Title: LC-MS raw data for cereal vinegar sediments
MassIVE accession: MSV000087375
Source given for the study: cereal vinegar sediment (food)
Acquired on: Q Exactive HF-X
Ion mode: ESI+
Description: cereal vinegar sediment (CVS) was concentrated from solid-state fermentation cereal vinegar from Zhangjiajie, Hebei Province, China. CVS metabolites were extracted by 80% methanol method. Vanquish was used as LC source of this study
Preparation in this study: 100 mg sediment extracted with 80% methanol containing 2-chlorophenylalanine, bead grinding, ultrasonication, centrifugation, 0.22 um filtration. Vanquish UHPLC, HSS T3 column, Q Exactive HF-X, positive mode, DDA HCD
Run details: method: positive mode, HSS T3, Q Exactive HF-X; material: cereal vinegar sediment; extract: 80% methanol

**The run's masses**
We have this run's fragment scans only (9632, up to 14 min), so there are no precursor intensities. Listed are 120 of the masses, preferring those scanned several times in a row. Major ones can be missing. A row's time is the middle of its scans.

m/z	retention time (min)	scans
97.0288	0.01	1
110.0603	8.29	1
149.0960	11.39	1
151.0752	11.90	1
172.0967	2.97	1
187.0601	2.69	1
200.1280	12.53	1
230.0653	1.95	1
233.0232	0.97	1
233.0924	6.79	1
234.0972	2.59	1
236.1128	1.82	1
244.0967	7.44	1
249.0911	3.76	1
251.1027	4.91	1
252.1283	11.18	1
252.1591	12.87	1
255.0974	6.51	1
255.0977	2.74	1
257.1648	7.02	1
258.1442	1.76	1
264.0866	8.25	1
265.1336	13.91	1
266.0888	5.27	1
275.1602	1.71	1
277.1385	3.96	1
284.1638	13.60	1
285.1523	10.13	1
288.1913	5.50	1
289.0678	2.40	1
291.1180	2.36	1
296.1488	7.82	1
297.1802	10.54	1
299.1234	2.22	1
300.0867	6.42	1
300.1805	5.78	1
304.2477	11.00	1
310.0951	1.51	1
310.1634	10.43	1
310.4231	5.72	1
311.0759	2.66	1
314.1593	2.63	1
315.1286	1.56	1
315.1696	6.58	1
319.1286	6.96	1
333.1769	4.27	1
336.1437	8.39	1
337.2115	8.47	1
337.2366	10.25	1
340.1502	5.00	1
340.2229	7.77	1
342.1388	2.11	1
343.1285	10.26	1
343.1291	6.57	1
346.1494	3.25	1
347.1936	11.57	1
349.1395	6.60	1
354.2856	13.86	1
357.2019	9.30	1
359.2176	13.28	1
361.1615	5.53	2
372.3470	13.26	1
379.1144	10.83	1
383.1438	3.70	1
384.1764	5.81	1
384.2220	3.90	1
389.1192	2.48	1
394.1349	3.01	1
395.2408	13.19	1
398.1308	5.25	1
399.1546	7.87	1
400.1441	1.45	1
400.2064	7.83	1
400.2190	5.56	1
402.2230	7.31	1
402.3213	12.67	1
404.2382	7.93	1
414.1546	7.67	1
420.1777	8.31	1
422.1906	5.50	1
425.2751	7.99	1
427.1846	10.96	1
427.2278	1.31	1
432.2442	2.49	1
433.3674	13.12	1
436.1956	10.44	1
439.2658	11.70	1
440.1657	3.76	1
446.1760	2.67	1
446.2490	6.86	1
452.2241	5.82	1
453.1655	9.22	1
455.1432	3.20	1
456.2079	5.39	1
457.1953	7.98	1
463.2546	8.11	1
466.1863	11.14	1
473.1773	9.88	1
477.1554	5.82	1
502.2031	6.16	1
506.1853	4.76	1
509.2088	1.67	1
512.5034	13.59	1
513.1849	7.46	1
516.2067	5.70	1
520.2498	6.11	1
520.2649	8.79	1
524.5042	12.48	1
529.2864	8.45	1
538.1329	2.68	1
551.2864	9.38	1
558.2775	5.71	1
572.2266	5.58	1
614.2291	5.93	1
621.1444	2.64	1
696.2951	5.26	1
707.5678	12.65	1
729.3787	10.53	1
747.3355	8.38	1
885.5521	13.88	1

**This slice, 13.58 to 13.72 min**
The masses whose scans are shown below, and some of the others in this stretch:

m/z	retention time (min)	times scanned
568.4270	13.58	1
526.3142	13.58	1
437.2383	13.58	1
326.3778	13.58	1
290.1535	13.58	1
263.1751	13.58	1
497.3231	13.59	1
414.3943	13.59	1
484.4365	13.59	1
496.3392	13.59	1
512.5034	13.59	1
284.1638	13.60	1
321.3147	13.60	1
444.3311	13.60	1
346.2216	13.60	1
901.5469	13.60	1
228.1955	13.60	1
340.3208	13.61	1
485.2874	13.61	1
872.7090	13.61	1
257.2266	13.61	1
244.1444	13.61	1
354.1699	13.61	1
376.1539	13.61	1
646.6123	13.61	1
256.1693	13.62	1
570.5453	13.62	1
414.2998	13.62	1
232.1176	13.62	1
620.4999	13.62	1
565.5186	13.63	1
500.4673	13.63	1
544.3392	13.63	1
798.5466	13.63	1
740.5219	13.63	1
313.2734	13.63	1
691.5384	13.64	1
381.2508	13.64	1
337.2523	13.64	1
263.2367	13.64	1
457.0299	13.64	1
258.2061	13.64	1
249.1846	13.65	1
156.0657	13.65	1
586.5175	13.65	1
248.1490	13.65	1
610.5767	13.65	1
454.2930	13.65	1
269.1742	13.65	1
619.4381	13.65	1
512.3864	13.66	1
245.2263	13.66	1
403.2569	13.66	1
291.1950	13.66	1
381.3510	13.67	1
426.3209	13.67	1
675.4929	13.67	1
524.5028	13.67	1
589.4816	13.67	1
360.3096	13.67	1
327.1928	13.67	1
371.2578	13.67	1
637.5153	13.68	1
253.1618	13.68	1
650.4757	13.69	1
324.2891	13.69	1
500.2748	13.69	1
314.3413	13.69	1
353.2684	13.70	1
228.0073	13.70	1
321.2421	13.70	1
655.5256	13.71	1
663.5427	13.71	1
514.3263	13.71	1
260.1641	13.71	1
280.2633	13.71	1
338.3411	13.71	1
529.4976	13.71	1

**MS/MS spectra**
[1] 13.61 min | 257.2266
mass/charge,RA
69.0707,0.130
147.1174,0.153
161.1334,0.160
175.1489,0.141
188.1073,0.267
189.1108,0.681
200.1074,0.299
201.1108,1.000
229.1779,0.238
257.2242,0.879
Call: Ion formula probably C19H29+. A better scan would help confirm this.

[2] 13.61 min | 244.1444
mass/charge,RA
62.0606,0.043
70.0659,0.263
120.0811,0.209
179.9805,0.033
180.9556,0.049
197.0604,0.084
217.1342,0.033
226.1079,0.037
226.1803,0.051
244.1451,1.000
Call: Ion formula probably C14H18N3O+. (p = 0.87).
Annotated peaks:
- 244.1451 C14H18N3O+ precursor
- 217.1342 C13H17N2O+ (HCN lost)
- 120.0811 C8H10N+
- 70.0659 C4H8N+
- 62.0606 C2H8NO+

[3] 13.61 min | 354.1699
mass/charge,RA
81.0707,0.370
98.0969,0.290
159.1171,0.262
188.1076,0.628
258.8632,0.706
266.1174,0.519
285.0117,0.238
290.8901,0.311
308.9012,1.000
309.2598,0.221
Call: Low-mass fragments fit 159.1171 C12H15+, 98.0969 C6H12N+, 81.0707 C6H9+. No formula scored well. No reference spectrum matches.

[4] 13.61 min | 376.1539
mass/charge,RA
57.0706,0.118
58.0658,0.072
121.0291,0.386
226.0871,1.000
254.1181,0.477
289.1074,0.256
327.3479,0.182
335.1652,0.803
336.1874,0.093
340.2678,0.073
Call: Low-mass fragments fit 58.0658 C3H8N+, 57.0706 C4H9+. No formula scored well. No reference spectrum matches.

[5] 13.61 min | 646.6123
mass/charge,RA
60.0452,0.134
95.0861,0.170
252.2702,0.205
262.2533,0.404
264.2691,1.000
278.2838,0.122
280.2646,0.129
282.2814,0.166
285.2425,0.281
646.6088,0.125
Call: ceramide; Cer 42:3;O2; C42H79NO3; [M+H]+.
Annotated peaks:
- 646.6088 C42H80NO3+ precursor
- 280.2646 C18H34NO+
- 264.2691 C18H34N+
- 262.2533 C18H32N+
- 252.2702 C17H34N+
- 95.0861 C7H11+
- 60.0452 C2H6NO+

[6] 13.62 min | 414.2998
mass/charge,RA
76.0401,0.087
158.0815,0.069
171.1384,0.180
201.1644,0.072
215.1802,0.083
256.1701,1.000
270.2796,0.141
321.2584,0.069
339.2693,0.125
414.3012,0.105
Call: The ion is C26H40NO3+. (p = 0.99).
Annotated peaks:
- 414.3012 C26H40NO3+ precursor
- 339.2693 C24H35O+ (C2H5NO2 lost)
- 321.2584 C24H33+ (C2H7NO3 lost)
- 256.1701 C17H22NO+
- 215.1802 C16H23+
- 201.1644 C15H21+
- 171.1384 C10H19O2+
- 158.0815 C7H12NO3+
- 76.0401 C2H6NO2+

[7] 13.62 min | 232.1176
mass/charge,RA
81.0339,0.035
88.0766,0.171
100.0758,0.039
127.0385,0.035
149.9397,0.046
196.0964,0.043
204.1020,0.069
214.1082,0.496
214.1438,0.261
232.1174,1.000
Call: Mass differences fit H2O to 214.1082. Low-mass fragments fit 100.0758 C5H10NO+, 88.0766 C4H10NO+, 81.0339 C5H5O+. No formula scored well. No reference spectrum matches.

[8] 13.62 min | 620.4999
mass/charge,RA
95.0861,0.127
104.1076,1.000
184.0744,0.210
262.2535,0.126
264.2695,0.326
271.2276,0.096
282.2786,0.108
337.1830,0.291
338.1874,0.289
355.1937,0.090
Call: Probably LPC O-26:1, C34H70NO6P, as [M+H]+. (p = 0.74).
Annotated peaks:
- 271.2276 C16H31O3+
- 264.2695 C18H34N+
- 262.2535 C18H32N+
- 184.0744 C5H15NO4P+
- 104.1076 C5H14NO+
- 95.0861 C7H11+

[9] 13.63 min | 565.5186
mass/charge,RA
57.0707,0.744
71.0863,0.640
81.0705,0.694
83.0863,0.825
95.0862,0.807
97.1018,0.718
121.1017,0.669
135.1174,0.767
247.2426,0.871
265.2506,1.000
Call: The ion is C36H69O4+. (p = 0.98).
Annotated peaks:
- 247.2426 C18H31+
- 135.1174 C10H15+
- 121.1017 C9H13+
- 97.1018 C7H13+
- 95.0862 C7H11+
- 83.0863 C6H11+
- 81.0705 C6H9+
- 71.0863 C5H11+
- 57.0707 C4H9+

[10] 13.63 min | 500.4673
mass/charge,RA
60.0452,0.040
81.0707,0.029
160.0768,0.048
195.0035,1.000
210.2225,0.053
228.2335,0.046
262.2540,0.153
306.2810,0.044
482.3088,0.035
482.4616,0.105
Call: Ion formula probably C30H62NO4+.

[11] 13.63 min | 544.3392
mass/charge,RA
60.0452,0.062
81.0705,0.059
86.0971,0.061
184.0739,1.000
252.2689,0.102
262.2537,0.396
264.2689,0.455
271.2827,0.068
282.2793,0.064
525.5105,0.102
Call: Level 3: LPC 20:4 | C28H50NO7P | [M+H]+.
Annotated peaks:
- 264.2689 C18H34N+
- 262.2537 C18H32N+
- 252.2689 C17H34N+
- 184.0739 C5H15NO4P+
- 86.0971 C5H12N+
- 81.0705 C6H9+
- 60.0452 C2H6NO+

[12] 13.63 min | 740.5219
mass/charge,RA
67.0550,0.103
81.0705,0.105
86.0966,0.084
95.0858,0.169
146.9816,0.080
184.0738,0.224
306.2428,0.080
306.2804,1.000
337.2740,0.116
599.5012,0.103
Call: Ion formula probably C41H75NO8P+. (p = 0.76).
Annotated peaks:
- 306.2804 C20H36NO+
- 184.0738 C5H15NO4P+
- 95.0858 C7H11+
- 86.0966 C5H12N+
- 81.0705 C6H9+
- 67.0550 C5H7+

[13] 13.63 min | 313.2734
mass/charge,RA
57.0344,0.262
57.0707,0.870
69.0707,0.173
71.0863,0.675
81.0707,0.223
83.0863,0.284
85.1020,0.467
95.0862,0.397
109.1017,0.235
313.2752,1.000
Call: The ion is C19H37O3+. (p = 1.00). Class: Glycerolipids. Possibly formed in the source.
Annotated peaks:
- 313.2752 C19H37O3+ precursor
- 109.1017 C8H13+
- 95.0862 C7H11+
- 85.1020 C6H13+
- 83.0863 C6H11+
- 81.0707 C6H9+
- 71.0863 C5H11+
- 69.0707 C5H9+
- 57.0707 C4H9+
- 57.0344 C3H5O+

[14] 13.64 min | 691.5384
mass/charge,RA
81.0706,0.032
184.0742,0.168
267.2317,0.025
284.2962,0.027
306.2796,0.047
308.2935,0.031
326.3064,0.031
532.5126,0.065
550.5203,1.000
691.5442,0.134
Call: Ion formula probably C37H76N2O7P+. (p = 0.73).
Annotated peaks:
- 691.5442 C37H76N2O7P+ precursor
- 550.5203 C35H68NO3+
- 532.5126 C35H66NO2+
- 306.2796 C20H36NO+
- 184.0742 C5H15NO4P+

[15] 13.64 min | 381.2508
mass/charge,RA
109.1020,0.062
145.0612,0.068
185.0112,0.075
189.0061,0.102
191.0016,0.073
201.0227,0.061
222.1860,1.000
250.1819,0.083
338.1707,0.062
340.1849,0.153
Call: Low-mass fragments fit 145.0612 C5H9N2O3+, 109.1020 C8H13+. No formula scored well. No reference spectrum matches.

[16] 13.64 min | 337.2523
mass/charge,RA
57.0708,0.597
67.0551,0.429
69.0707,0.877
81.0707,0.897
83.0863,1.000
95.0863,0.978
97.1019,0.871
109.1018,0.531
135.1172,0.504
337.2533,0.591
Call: Ion formula probably C24H33O+. (p = 0.56).
Annotated peaks:
- 337.2533 C24H33O+ precursor
- 135.1172 C10H15+
- 109.1018 C8H13+
- 97.1019 C7H13+
- 95.0863 C7H11+
- 83.0863 C6H11+
- 81.0707 C6H9+
- 69.0707 C5H9+
- 67.0551 C5H7+
- 57.0708 C4H9+

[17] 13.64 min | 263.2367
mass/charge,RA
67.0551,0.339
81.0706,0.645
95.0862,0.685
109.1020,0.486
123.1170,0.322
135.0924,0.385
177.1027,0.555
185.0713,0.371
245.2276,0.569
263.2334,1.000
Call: Mass differences fit H2O to 245.2276. Low-mass fragments fit 123.1170 C9H15+, 109.1020 C8H13+, 95.0862 C7H11+, 81.0706 C6H9+. No formula scored well. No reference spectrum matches.

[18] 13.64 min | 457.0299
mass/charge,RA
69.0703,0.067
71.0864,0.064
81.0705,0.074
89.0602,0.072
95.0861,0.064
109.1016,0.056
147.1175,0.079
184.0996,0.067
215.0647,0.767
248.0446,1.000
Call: Low-mass fragments fit 147.1175 C11H15+, 109.1016 C8H13+, 95.0861 C7H11+, 89.0602 C4H9O2+, 81.0705 C6H9+, 69.0703 C5H9+. No formula scored well. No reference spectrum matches.

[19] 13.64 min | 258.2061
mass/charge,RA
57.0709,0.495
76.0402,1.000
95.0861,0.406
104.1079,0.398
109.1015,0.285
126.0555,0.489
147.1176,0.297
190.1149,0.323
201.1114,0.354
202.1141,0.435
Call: [M+H]+ of C14H27NO3; a weak lead is N-Lauroylglycine, CCCCCCCCCCCC(=O)NCC(=O)O or something close to it. (p = 0.56).
Annotated peaks:
- 147.1176 C11H15+
- 126.0555 C6H8NO2+
- 109.1015 C8H13+
- 104.1079 C5H14NO+
- 95.0861 C7H11+
- 76.0402 C2H6NO2+
- 57.0709 C4H9+

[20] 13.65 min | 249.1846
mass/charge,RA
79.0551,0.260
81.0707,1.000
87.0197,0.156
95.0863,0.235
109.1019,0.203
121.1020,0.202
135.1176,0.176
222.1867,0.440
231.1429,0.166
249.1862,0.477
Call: The ion is C16H25O2+. (p = 0.99).
Annotated peaks:
- 249.1862 C16H25O2+ precursor
- 135.1176 C10H15+
- 121.1020 C9H13+
- 109.1019 C8H13+
- 95.0863 C7H11+
- 81.0707 C6H9+
- 79.0551 C6H7+

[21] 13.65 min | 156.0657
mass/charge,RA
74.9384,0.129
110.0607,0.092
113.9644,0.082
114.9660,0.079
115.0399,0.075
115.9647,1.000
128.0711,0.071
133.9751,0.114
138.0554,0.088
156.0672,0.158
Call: Ion formula probably C7H10NO3+. The call may need more than this one scan. Much of the strong signal is not assigned to this ion.

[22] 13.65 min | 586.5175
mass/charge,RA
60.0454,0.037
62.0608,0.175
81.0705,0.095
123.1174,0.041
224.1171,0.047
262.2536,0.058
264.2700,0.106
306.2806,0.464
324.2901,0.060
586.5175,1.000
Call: Low-mass fragments fit 123.1174 C9H15+, 81.0705 C6H9+, 62.0608 C2H8NO+. Ranked ion formulas (unconfirmed): C38H68NO3+ 0.50. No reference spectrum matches.

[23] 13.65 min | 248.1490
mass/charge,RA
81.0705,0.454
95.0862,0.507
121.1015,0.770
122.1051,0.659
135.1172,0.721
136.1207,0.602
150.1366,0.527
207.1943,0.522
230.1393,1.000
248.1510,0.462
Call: Ion formula probably C11H22NO5+. The call may need more than this one scan.

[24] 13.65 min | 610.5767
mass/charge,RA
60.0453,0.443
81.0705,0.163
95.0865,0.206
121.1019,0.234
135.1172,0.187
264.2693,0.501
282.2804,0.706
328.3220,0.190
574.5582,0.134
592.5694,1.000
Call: Probably Cer 38:1;O3, C38H75NO4, as [M+H]+. (p = 0.90).
Annotated peaks:
- 592.5694 C38H74NO3+ (H2O lost)
- 574.5582 C38H72NO2+ (2 H2O lost)
- 328.3220 C20H42NO2+
- 282.2804 C18H36NO+
- 264.2693 C18H34N+
- 135.1172 C10H15+
- 121.1019 C9H13+
- 95.0865 C7H11+
- 81.0705 C6H9+
- 60.0453 C2H6NO+

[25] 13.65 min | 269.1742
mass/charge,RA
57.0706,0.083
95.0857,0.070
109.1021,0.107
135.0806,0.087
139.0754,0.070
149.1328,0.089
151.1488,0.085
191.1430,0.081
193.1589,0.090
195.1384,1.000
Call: Ion C15H25O4+, likely [M+H]+ of C15H24O4; structure open. (p = 0.89).
Annotated peaks:
- 195.1384 C12H19O2+ (C3H6O2 lost)
- 193.1589 C13H21O+ (C2H4O3 lost)
- 191.1430 C13H19O+ (C2H6O3 lost)
- 151.1488 C11H19+
- 149.1328 C11H17+
- 139.0754 C8H11O2+
- 135.0806 C9H11O+
- 109.1021 C8H13+
- 95.0857 C7H11+
- 57.0706 C4H9+

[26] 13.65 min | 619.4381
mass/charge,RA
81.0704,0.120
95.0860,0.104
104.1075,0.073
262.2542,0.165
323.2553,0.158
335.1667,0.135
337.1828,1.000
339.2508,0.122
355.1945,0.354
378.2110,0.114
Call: Low-mass fragments fit 104.1075 C5H14NO+, 95.0860 C7H11+, 81.0704 C6H9+. No formula scored well. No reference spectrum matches.

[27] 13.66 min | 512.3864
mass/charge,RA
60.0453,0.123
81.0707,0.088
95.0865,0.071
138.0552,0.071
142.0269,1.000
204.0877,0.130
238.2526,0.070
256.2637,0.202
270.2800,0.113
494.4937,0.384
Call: Ion formula probably C29H55NO4P+. (p = 0.67).
Annotated peaks:
- 270.2800 C17H36NO+
- 256.2637 C16H34NO+
- 142.0269 C2H9NO4P+
- 95.0865 C7H11+
- 81.0707 C6H9+
- 60.0453 C2H6NO+

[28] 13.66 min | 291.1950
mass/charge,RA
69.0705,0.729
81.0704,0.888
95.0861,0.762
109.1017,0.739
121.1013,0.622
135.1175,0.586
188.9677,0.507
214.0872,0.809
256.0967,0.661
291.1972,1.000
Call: The ion is C18H27O3+. (p = 1.00).
Annotated peaks:
- 291.1972 C18H27O3+ precursor
- 135.1175 C10H15+
- 121.1013 C9H13+
- 109.1017 C8H13+
- 95.0861 C7H11+
- 81.0704 C6H9+
- 69.0705 C5H9+

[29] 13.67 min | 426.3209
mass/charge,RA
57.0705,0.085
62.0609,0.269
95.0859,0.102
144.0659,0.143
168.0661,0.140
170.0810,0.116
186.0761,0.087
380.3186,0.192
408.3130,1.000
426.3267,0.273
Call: The ion is C24H44NO5+. (p = 0.98).
Annotated peaks:
- 426.3267 C24H44NO5+ precursor
- 408.3130 C24H42NO4+ (H2O lost)
- 380.3186 C23H42NO3+ (CH2O2 lost)
- 186.0761 C8H12NO4+
- 170.0810 C8H12NO3+
- 168.0661 C8H10NO3+
- 144.0659 C6H10NO3+
- 95.0859 C7H11+
- 62.0609 C2H8NO+
- 57.0705 C4H9+

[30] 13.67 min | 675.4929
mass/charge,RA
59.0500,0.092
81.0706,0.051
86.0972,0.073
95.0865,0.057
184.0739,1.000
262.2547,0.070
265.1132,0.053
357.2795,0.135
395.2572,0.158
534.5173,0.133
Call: Low-mass fragments fit 86.0972 C5H12N+, 81.0706 C6H9+. No formula scored well. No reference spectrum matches.

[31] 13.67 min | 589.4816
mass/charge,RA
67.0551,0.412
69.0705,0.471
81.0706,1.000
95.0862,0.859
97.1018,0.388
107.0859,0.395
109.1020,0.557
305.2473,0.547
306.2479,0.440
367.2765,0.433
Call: Ion formula probably C37H65O5+. (p = 0.60).
Annotated peaks:
- 109.1020 C8H13+
- 107.0859 C8H11+
- 97.1018 C7H13+
- 95.0862 C7H11+
- 81.0706 C6H9+
- 69.0705 C5H9+
- 67.0551 C5H7+

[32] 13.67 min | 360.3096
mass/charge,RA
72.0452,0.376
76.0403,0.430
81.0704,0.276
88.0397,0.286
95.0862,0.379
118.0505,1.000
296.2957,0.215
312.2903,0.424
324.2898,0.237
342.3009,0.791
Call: Ion C20H42NO4+, likely [M+H]+ of C20H41NO4; structure open. (p = 0.98).
Annotated peaks:
- 342.3009 C20H40NO3+ (H2O lost)
- 312.2903 C19H38NO2+ (CH4O2 lost)
- 296.2957 C19H38NO+ (CH2O2 + H2O lost)
- 118.0505 C4H8NO3+
- 95.0862 C7H11+
- 88.0397 C3H6NO2+
- 81.0704 C6H9+
- 76.0403 C2H6NO2+
- 72.0452 C3H6NO+
Ranked candidates for C20H41NO4 [M+H]+:
- CCCCCCCCCCCCCCCC(O)C(CO)NCC(=O)O (in silico), p=17%
- other, p=83%

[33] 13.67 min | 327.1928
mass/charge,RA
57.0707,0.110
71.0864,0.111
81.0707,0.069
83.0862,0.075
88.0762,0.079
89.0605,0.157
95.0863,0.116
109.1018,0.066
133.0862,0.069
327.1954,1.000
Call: The ion is C19H28NaO3+. This ion alone may not settle the call. (p = 0.96).
Annotated peaks:
- 327.1954 C19H28NaO3+ precursor
- 109.1018 C8H13+
- 95.0863 C7H11+
- 83.0862 C6H11+
- 81.0707 C6H9+
- 71.0864 C5H11+
- 57.0707 C4H9+

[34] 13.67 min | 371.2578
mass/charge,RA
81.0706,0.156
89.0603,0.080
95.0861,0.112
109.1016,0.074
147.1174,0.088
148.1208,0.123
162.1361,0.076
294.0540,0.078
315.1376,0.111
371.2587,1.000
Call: The ion is C24H35O3+. (p = 0.97).
Annotated peaks:
- 371.2587 C24H35O3+ precursor
- 147.1174 C11H15+
- 109.1016 C8H13+
- 95.0861 C7H11+
- 81.0706 C6H9+

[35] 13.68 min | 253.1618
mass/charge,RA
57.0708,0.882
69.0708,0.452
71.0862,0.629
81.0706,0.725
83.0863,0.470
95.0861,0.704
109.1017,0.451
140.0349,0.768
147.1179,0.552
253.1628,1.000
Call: Low-mass fragments fit 147.1179 C11H15+, 109.1017 C8H13+, 95.0861 C7H11+, 83.0863 C6H11+, 81.0706 C6H9+, 71.0862 C5H11+. No formula scored well. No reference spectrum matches.

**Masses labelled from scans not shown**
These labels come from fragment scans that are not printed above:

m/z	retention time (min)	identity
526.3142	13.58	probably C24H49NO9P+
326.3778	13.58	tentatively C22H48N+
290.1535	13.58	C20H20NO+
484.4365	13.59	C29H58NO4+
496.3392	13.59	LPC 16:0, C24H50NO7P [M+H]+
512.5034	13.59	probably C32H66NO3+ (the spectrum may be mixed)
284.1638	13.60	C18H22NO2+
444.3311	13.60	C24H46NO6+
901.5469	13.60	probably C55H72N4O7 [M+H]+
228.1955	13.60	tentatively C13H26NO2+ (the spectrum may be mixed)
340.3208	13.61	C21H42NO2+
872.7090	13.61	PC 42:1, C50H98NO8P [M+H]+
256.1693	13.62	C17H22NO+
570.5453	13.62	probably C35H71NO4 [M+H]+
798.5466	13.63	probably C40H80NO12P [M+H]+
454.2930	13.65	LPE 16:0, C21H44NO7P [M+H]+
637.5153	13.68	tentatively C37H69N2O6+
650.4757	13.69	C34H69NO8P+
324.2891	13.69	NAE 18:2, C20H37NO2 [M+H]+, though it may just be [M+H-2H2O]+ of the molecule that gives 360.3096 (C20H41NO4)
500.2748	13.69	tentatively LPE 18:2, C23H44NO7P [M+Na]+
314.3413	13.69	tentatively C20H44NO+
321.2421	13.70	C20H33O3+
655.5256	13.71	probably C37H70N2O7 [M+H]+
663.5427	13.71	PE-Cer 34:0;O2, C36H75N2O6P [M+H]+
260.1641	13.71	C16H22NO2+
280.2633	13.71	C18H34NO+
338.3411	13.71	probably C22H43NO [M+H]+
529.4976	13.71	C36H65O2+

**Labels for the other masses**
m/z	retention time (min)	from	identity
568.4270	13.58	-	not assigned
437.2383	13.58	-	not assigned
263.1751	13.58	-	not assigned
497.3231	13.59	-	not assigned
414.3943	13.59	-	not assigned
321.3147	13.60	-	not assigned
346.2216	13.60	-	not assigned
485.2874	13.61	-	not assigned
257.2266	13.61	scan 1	tentatively C19H29+
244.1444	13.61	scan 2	tentatively C14H18N3O+
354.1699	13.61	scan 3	not assigned
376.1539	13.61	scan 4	not assigned
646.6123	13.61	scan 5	Cer 42:3;O2, C42H79NO3 [M+H]+
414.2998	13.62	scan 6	C26H40NO3+
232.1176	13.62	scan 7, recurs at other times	not assigned (perhaps background, or a peak's tail)
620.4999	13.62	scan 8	likely LPC O-26:1, C34H70NO6P [M+H]+
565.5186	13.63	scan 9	C36H69O4+
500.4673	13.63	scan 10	tentatively C30H62NO4+
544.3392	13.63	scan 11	LPC 20:4, C28H50NO7P [M+H]+
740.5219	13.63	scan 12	tentatively C41H75NO8P+
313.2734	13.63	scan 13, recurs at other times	C19H37O3+ (perhaps background, or a peak's tail)
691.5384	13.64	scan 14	tentatively C37H76N2O7P+
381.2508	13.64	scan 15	not assigned
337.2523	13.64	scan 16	tentatively C24H33O+
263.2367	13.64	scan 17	not assigned
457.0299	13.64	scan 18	not assigned
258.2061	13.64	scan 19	tentatively N-Lauroylglycine or an isomer, C14H27NO3 [M+H]+
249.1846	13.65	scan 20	C16H25O2+
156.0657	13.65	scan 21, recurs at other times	tentatively C7H10NO3+ (the spectrum may be mixed) (perhaps background, or a peak's tail)
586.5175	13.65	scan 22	not assigned
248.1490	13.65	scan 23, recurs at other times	tentatively C11H22NO5+ (perhaps background, or a peak's tail)
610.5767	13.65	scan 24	likely Cer 38:1;O3, C38H75NO4 [M+H]+
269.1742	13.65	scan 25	probably C15H24O4 [M+H]+
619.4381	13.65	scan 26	not assigned
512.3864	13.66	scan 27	tentatively C29H55NO4P+
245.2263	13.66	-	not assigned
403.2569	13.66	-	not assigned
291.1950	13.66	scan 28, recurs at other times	C18H27O3+ (perhaps background, or a peak's tail)
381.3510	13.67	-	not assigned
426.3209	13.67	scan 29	C24H44NO5+
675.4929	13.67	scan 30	not assigned
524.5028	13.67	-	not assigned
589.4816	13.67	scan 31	tentatively C37H65O5+
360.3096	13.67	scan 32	probably C20H41NO4 [M+H]+
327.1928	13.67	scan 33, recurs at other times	probably C19H28NaO3+ (perhaps background, or a peak's tail)
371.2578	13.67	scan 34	C24H35O3+
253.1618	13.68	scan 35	not assigned
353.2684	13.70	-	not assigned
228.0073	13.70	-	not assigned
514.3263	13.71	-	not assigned